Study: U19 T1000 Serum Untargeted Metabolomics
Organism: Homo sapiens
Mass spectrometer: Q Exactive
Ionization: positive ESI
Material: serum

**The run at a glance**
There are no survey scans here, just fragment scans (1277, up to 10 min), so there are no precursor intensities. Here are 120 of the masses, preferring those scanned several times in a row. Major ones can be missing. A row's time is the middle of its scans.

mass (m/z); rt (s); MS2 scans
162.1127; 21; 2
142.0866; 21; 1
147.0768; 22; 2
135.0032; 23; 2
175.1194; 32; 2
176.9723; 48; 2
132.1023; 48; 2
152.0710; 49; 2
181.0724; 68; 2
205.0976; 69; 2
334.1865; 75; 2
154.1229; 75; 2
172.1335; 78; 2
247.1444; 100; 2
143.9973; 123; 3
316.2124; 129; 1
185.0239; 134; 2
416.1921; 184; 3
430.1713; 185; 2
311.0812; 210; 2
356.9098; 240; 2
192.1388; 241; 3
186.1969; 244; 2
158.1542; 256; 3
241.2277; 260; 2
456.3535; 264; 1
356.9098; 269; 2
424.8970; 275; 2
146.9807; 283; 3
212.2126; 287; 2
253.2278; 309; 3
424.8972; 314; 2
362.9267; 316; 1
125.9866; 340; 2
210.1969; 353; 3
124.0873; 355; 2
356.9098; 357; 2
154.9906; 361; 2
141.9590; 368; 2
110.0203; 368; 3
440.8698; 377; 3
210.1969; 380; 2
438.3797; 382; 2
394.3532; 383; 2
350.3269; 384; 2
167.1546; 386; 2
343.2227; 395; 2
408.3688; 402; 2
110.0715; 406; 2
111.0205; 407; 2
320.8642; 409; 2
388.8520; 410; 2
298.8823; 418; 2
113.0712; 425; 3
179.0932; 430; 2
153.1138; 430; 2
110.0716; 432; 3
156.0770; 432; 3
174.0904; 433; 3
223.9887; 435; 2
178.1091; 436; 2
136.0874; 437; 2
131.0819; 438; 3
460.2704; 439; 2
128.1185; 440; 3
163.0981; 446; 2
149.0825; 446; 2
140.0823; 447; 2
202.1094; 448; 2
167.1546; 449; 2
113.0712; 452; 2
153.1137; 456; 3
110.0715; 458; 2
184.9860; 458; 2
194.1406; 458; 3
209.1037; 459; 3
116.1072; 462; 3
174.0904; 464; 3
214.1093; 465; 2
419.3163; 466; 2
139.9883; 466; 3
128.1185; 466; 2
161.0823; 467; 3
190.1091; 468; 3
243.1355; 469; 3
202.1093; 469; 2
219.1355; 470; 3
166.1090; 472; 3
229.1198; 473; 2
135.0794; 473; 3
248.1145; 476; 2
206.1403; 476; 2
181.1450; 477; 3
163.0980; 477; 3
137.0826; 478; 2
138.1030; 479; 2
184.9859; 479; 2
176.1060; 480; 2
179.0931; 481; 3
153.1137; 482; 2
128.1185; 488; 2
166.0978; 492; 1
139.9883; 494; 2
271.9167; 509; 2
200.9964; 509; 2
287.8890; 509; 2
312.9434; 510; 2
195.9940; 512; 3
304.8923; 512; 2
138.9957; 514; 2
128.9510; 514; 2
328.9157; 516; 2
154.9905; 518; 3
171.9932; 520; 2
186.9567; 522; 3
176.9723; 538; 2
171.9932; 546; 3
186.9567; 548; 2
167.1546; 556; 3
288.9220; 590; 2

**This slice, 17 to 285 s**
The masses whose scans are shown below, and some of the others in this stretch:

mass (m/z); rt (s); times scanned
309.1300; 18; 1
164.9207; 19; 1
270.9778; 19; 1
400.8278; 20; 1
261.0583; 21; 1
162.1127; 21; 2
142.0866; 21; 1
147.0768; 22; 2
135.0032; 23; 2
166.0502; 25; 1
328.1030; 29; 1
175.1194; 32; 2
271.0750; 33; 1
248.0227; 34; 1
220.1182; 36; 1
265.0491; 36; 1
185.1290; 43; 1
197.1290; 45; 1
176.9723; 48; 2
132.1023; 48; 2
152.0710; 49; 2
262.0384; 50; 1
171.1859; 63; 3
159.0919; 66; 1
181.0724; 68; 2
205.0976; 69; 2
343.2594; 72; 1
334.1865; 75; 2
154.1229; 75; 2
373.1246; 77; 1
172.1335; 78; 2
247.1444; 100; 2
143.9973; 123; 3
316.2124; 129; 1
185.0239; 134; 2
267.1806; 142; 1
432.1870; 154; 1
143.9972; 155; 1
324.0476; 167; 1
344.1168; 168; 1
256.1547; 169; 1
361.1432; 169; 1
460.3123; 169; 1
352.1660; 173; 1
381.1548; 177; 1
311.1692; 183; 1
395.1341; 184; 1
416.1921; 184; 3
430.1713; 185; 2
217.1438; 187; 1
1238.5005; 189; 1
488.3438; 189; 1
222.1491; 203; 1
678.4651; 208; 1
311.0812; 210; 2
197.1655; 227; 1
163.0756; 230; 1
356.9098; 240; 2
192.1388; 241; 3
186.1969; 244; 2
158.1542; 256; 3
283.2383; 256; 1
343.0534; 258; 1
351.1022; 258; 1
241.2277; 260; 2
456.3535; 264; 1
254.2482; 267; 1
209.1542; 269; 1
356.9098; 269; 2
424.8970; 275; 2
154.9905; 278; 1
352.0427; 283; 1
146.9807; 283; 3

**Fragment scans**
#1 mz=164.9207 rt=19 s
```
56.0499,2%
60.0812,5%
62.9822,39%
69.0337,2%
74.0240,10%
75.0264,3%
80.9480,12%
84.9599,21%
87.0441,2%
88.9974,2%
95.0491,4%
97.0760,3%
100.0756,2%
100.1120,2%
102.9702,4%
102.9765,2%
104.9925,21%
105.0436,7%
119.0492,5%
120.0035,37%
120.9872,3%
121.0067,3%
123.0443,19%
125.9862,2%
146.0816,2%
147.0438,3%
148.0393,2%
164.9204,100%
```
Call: No annotation.

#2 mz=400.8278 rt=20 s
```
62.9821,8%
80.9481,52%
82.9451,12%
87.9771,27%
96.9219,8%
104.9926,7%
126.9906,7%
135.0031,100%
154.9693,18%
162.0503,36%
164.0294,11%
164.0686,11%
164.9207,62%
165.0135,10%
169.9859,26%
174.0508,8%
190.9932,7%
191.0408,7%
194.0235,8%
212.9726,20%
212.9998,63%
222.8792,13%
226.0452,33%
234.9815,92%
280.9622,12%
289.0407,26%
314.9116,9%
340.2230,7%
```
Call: Likely inorganic or metal-containing ion. A better scan would help confirm this. (p = 0.78)

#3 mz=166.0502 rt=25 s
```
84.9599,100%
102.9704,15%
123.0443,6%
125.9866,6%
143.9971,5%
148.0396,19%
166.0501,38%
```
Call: Likely calcium adduct ion: CaC2H12N3O3+. (p = 0.59)

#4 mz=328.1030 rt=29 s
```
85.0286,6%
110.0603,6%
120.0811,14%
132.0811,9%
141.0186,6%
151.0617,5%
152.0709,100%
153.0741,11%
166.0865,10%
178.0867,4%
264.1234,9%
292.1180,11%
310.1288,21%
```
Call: Tentative: Acetaminophen glucuronide (C14H17NO8, [M+H]+), CC(O)=Nc1ccc(OC2OC(C(=O)O)C(O)C(O)C2O)cc1, or a close isomer.

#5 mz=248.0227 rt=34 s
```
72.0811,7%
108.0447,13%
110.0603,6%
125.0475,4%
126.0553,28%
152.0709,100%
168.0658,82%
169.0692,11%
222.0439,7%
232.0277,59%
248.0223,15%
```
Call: Mass differences fit SO3 to 168.0658. Fragments: 168.0658 C8H10NO3+, 152.0709 C8H10NO2+, 126.0553 C6H8NO2+, 108.0447 C6H6NO+. Tentative composition C8H10NO6S+. (p = 0.62).
Candidates for C8H9NO6S [M+H]+, with the chance of each: (5-acetamido-2-hydroxyphenyl) hydrogen sulfate, CC(=O)Nc1ccc(O)c(OS(=O)(=O)O)c1 (0.17); CC(=O)Nc1ccc(OS(=O)(=O)O)c(O)c1 (in silico) (0.08); 4-(acetylamino)-3-hydroxyphenyl hydrogen sulfate, CC(=O)Nc1ccc(OS(=O)(=O)O)cc1O (0.05); something else (0.70)

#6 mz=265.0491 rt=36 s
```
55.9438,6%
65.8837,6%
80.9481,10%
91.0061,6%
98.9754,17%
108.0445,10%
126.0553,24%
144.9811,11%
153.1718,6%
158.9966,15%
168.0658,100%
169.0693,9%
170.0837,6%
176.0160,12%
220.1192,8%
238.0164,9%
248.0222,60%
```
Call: Assigned ions: 248.0222 C8H10NO6S+, 168.0658 C8H10NO3+, 158.9966 C2H7O6S+, 144.9811 CH5O6S+, 126.0553 C6H8NO2+, 98.9754 H3O4S+. Likely formula C8H9NO6S ([M+NH4]+, ion C8H13N2O6S+). (p = 0.96) Likely class: Organic sulfuric acids and derivatives.

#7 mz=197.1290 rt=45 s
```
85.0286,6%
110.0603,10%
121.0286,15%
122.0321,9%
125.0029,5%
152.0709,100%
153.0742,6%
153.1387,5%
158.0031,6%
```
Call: Fragments: 153.1387 C9H17N2+, 152.0709 C8H10NO2+, 110.0603 C6H8NO+, 85.0286 C4H5O2+. The ion is C10H17N2O2+. (p = 0.97).
Candidates for C10H13NO2 [M+NH4]+, with the chance of each: phenacetin, CCOc1ccc(NC(C)=O)cc1 (0.20); something else (0.80)

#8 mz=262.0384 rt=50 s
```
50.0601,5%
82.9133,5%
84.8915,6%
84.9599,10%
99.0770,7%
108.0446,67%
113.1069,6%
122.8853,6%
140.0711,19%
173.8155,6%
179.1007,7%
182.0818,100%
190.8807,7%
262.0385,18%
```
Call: Mass differences fit SO3 to 182.0818. Likely formula C9H11NO6S ([M+H]+, ion C9H12NO6S+). (p = 0.93). Likely class: Organic sulfuric acids and derivatives. A better scan would help confirm this.
Candidates for C9H11NO6S [M+H]+, with the chance of each: (4-acetamido-2-methoxyphenyl) hydrogen sulfate, COc1cc(NC(C)=O)ccc1OS(=O)(=O)O (0.25); COc1ccc(NC(C)=O)cc1OS(=O)(=O)O (in silico) (0.14); something else (0.61)

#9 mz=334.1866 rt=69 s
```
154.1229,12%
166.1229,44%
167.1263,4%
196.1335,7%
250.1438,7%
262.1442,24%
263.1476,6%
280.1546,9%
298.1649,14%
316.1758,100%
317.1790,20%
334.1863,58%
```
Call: Assigned ions: 316.1758 C15H26NO6+, 298.1649 C15H24NO5+, 280.1546 C15H22NO4+, 262.1442 C15H20NO3+, 166.1229 C10H16NO+, 154.1229 C9H16NO+. Likely formula C15H27NO7 ([M+H]+, ion C15H28NO7+). (p = 0.92)

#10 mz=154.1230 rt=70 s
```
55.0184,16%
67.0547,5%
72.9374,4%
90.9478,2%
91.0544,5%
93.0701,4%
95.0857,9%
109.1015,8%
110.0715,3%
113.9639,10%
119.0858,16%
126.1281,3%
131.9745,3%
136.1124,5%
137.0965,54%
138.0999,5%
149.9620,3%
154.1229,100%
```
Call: Assigned ions: 137.0965 C9H13O+, 119.0858 C9H11+, 55.0184 C3H3O+. The ion is C9H16NO+. (p = 1.00)

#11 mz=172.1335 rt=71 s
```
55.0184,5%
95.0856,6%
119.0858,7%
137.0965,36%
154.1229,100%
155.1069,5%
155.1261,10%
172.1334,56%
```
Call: Fragments: 154.1229 C9H16NO+, 137.0965 C9H13O+, 119.0858 C9H11+. gabapentin, C9H17NO2, [M+H]+, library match (level 2). SMILES NCC1(CC(=O)O)CCCCC1 Isomers are not excluded.

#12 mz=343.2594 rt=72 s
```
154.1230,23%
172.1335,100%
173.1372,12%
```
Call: Fragment formulas: 172.1335 C9H18NO2+, 154.1230 C9H16NO+. The ion is C18H35N2O4+. (p = 1.00)

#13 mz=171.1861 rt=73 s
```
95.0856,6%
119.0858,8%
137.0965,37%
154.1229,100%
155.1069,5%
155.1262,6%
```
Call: Tentative composition C10H23N2+. A better scan would help confirm this. Some main peaks are unassigned, so the spectrum may be mixed.

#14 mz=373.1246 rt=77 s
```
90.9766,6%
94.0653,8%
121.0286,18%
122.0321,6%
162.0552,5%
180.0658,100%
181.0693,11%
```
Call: Assigned ions: 180.0658 C9H10NO3+, 121.0286 C7H5O2+. Likely formula C15H17NO9 ([M+NH4]+, ion C15H21N2O9+). (p = 0.97).
Candidates for C15H17NO9 [M+NH4]+, with the chance of each: CC(=O)Nc1ccc(C(=O)OC2OC(C(=O)O)C(O)C(O)C2O)cc1 (in silico) (0.20); something else (0.80)

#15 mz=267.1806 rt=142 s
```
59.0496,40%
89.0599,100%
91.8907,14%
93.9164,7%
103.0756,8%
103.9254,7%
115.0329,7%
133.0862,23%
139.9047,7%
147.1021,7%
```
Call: Peaks explained: 89.0599 C4H9O2+, 59.0496 C3H7O+. Likely formula C12H26O6 ([M+H]+, ion C12H27O6+). (p = 0.97). Likely class: Organooxygen compounds.
Candidates for C12H26O6 [M+H]+, with the chance of each: CC(O)COCCOCCOCCOCC(C)O (0.08); CC(CO)OCCOCCOCCOC(C)CO (0.05); OCCCOCCOCCOCCOCCCO (0.05); CC(CO)OCC(C)OCCOCCOCCO (in silico) (0.04); CC(O)COC(C)COCCOCCOCCO (in silico) (0.03); something else (0.75)

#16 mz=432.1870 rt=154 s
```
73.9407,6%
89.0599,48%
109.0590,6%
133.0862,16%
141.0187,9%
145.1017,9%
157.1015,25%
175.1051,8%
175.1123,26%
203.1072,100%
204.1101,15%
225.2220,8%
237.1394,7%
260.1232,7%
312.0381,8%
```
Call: Assigned ions: 203.1072 C13H15O2+, 175.1123 C12H15O+, 157.1015 C12H13+, 89.0599 C4H9O2+. Likely formula C19H26O10 ([M+NH4]+, ion C19H30NO10+). (p = 0.94)

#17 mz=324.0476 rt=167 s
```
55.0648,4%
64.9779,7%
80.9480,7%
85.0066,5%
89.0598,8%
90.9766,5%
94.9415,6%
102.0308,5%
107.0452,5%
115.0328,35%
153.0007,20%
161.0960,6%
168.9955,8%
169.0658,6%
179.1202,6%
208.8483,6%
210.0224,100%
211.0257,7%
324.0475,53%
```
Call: Peaks explained: 210.0224 C9H8NO3S+, 168.9955 C7H5O3S+, 153.0007 C7H5O2S+, 115.0328 C4H7N2S+. Likely formula C13H13N3O3S2 ([M+H]+, ion C13H14N3O3S2+). (p = 0.90)

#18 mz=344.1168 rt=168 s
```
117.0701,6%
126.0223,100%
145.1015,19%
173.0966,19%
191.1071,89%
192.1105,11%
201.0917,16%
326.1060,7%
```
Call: Likely formula C15H21NO6S ([M+H]+, ion C15H22NO6S+). (p = 0.98)

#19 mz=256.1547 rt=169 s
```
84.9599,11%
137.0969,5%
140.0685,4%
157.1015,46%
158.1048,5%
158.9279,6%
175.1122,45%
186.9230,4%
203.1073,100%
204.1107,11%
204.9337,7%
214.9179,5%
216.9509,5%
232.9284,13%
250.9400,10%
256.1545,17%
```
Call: Assigned product ions: 203.1073 C13H15O2+, 175.1122 C12H15O+, 157.1015 C12H13+. Likely formula C13H18O4 ([M+NH4]+, ion C13H22NO4+). (p = 0.98)

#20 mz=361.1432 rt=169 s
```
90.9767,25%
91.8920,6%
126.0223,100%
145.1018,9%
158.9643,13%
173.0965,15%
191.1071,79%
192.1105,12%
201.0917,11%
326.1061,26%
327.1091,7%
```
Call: Appears at about the same time as scan 18, and the two masses fit one molecule, C15H21NO6S, as [M+H]+ there and [M+NH4]+ here. That would make the ion C15H25N2O6S+.

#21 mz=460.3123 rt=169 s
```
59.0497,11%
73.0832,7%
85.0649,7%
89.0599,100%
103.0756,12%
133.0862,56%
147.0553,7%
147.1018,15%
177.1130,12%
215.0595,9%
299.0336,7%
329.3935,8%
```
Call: Assigned ions: 133.0862 C6H13O3+, 89.0599 C4H9O2+. Likely formula C20H42O10 ([M+NH4]+, ion C20H46NO10+). (p = 0.96). Likely class: Organooxygen compounds.
Candidates for C20H42O10 [M+NH4]+, with the chance of each: CC(O)COC(C)COCCOCCOCCOCCOCCOCCOCCO (in silico) (0.09); CC(CO)OCC(C)OCCOCCOCCOCCOCCOCCOCCO (in silico) (0.06); something else (0.85)

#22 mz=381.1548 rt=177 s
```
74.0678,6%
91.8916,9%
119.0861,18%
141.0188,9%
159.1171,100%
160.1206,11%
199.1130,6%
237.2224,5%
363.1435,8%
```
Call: Peaks explained: 363.1435 C19H23O7+, 199.1130 C14H15O+, 159.1171 C12H15+, 141.0188 C6H5O4+, 119.0861 C9H11+. The ion is C19H25O8+. (p = 0.99)

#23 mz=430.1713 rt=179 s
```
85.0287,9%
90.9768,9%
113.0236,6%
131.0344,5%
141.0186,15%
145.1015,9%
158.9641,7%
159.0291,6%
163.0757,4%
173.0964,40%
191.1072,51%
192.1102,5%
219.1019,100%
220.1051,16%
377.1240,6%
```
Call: Fragment formulas: 219.1019 C13H15O3+, 191.1072 C12H15O2+, 173.0964 C12H13O+, 145.1015 C11H13+, 141.0186 C6H5O4+, 85.0287 C4H5O2+. Likely formula C19H24O10 ([M+NH4]+, ion C19H28NO10+). (p = 1.00).
Candidates for C19H24O10 [M+NH4]+, with the chance of each: CC(Cc1ccc(C(C)C(=O)OC2OC(C(=O)O)C(O)C(O)C2O)cc1)C(=O)O (0.14); CC(Cc1ccc(C(C)C(=O)O)cc1)C(=O)OC1OC(C(=O)O)C(O)C(O)C1O (in silico) (0.04); something else (0.82)

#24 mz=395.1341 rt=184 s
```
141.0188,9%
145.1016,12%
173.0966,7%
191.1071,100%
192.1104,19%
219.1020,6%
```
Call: Peaks explained: 191.1071 C12H15O2+, 173.0966 C12H13O+, 145.1016 C11H13+, 141.0188 C6H5O4+. The ion is C19H23O9+. (p = 0.92)

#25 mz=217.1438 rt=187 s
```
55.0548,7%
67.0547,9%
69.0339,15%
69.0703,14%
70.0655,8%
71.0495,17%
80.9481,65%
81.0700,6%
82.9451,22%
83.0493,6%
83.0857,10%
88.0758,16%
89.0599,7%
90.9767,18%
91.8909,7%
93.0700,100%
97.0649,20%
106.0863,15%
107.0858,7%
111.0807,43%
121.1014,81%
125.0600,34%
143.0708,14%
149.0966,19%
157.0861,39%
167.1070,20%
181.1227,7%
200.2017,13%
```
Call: Assigned product ions: 121.1014 C9H13+, 93.0700 C7H9+. Likely formula C11H20O4 ([M+H]+, ion C11H21O4+). (p = 0.98).
Candidates for C11H20O4 [M+H]+, with the chance of each: COC(=O)C(C)C1CCC(CC(C)O)O1 (0.29); COC(=O)C(C)C1CCC(C(C)CO)O1 (0.05); methyl 2-(4-hydroxy-2,6-dimethyloxan-4-yl)propanoate, COC(=O)C(C)C1(O)CC(C)OC(C)C1 (0.05); methyl 4-hydroxy-2-methyl-4-(5-methyloxolan-2-yl)butanoate, COC(=O)C(C)CC(O)C1CCC(C)O1 (0.03); COC(=O)C(C)C1CCC(C)C(CO)O1 (0.03); something else (0.55)

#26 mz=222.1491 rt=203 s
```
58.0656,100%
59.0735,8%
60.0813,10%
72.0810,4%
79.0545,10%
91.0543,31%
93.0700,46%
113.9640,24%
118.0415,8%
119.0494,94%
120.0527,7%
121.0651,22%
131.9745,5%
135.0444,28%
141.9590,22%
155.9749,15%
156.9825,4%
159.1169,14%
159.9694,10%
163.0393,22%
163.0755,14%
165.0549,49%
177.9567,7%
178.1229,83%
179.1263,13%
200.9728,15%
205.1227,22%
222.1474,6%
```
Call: Fragment formulas: 178.1229 C11H16NO+, 119.0494 C8H7O+, 58.0656 C3H8N+. The ion is C13H20NO2+. (p = 0.97)

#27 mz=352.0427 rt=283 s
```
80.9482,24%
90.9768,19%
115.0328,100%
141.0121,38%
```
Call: Peaks explained: 141.0121 C5H5N2OS+, 115.0328 C4H7N2S+. [M+H]+ of C14H13N3O4S2, probably Meloxicam, Cc1cnc(NC(=O)C2=C(O)c3ccccc3S(=O)(=O)N2C)s1. (p = 0.86).
Candidates for C14H13N3O4S2 [M+H]+, with the chance of each: Meloxicam, Cc1cnc(NC(=O)C2=C(O)c3ccccc3S(=O)(=O)N2C)s1 (0.86); CN1C(C(=O)N=c2sccn2C)=C(O)c2ccccc2S1(=O)=O (in silico) (0.03); something else (0.11)

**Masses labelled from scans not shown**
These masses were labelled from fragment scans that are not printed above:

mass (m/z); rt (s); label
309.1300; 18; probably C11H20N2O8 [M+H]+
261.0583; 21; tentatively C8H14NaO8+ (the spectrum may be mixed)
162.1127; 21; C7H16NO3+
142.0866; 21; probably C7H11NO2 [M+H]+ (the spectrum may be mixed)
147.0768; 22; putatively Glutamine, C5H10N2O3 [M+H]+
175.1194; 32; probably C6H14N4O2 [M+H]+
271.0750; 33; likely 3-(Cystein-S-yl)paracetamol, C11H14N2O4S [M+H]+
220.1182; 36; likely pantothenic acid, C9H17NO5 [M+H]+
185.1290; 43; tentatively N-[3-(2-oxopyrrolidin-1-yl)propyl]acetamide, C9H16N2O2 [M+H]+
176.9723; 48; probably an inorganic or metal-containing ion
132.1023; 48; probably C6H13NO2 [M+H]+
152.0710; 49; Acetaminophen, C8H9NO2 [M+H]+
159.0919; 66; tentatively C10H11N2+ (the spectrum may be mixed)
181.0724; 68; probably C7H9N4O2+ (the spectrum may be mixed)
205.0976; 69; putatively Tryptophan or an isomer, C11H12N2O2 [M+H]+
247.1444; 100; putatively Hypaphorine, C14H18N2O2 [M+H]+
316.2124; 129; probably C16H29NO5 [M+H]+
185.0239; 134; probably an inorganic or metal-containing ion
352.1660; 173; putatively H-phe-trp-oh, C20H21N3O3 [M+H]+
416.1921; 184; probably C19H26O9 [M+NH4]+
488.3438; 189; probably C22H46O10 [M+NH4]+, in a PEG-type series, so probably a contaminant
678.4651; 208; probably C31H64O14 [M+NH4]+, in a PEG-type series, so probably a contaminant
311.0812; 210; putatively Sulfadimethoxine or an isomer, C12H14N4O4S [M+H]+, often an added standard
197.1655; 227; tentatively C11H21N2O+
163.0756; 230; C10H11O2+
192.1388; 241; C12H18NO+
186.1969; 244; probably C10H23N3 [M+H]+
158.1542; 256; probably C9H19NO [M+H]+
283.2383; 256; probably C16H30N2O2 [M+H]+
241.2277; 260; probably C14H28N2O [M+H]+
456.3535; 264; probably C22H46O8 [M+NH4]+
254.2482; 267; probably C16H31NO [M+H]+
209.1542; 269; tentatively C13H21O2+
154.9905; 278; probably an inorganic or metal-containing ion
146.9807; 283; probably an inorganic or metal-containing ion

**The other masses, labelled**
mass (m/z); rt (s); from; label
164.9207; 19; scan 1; no label
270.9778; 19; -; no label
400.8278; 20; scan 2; probably an inorganic or metal-containing ion
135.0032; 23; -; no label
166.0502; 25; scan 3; probably a calcium adduct ion
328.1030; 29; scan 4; tentatively Acetaminophen glucuronide or an isomer, C14H17NO8 [M+H]+
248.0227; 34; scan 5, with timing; probably [M+H]+ of the molecule that gives 265.0491 (C8H9NO6S)
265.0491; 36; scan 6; probably C8H9NO6S [M+NH4]+
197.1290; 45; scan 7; C10H17N2O2+
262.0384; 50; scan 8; probably C9H11NO6S [M+H]+
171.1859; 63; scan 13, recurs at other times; tentatively C10H23N2+ (the spectrum may be mixed) (perhaps background, or a peak's tail)
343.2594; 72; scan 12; C18H35N2O4+
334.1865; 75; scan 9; probably C15H27NO7 [M+H]+
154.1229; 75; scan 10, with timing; probably [M+H-H2O]+ of the molecule that gives 172.1335 (putatively gabapentin)
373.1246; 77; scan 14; probably C15H17NO9 [M+NH4]+
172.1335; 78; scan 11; putatively gabapentin, C9H17NO2 [M+H]+
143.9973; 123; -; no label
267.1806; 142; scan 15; probably C12H26O6 [M+H]+
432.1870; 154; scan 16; probably C19H26O10 [M+NH4]+
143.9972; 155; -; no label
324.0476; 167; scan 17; probably C13H13N3O3S2 [M+H]+
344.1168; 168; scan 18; probably C15H21NO6S [M+H]+
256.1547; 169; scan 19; probably C13H18O4 [M+NH4]+
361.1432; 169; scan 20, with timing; probably [M+NH4]+ of the molecule that gives 344.1168 (C15H21NO6S)
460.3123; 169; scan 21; probably C20H42O10 [M+NH4]+
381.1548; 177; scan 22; C19H25O8+
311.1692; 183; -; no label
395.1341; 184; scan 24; C19H23O9+
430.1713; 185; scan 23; probably C19H24O10 [M+NH4]+
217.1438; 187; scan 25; probably C11H20O4 [M+H]+
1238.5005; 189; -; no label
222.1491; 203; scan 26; C13H20NO2+
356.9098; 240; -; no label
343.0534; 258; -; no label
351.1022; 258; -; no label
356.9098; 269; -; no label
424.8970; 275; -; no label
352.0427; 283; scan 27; likely Meloxicam, C14H13N3O4S2 [M+H]+

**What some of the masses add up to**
- At 36 s, 2 masses probably come from one molecule, C8H9NO6S: 265.0491 [M+NH4]+ and 248.0227 [M+H]+.
- At 78 s, 2 masses probably come from one molecule, putatively gabapentin (C9H17NO2): 172.1335 [M+H]+ and 154.1229 [M+H-H2O]+.
- At 168 s, 2 masses probably come from one molecule, C15H21NO6S: 344.1168 [M+H]+ and 361.1432 [M+NH4]+.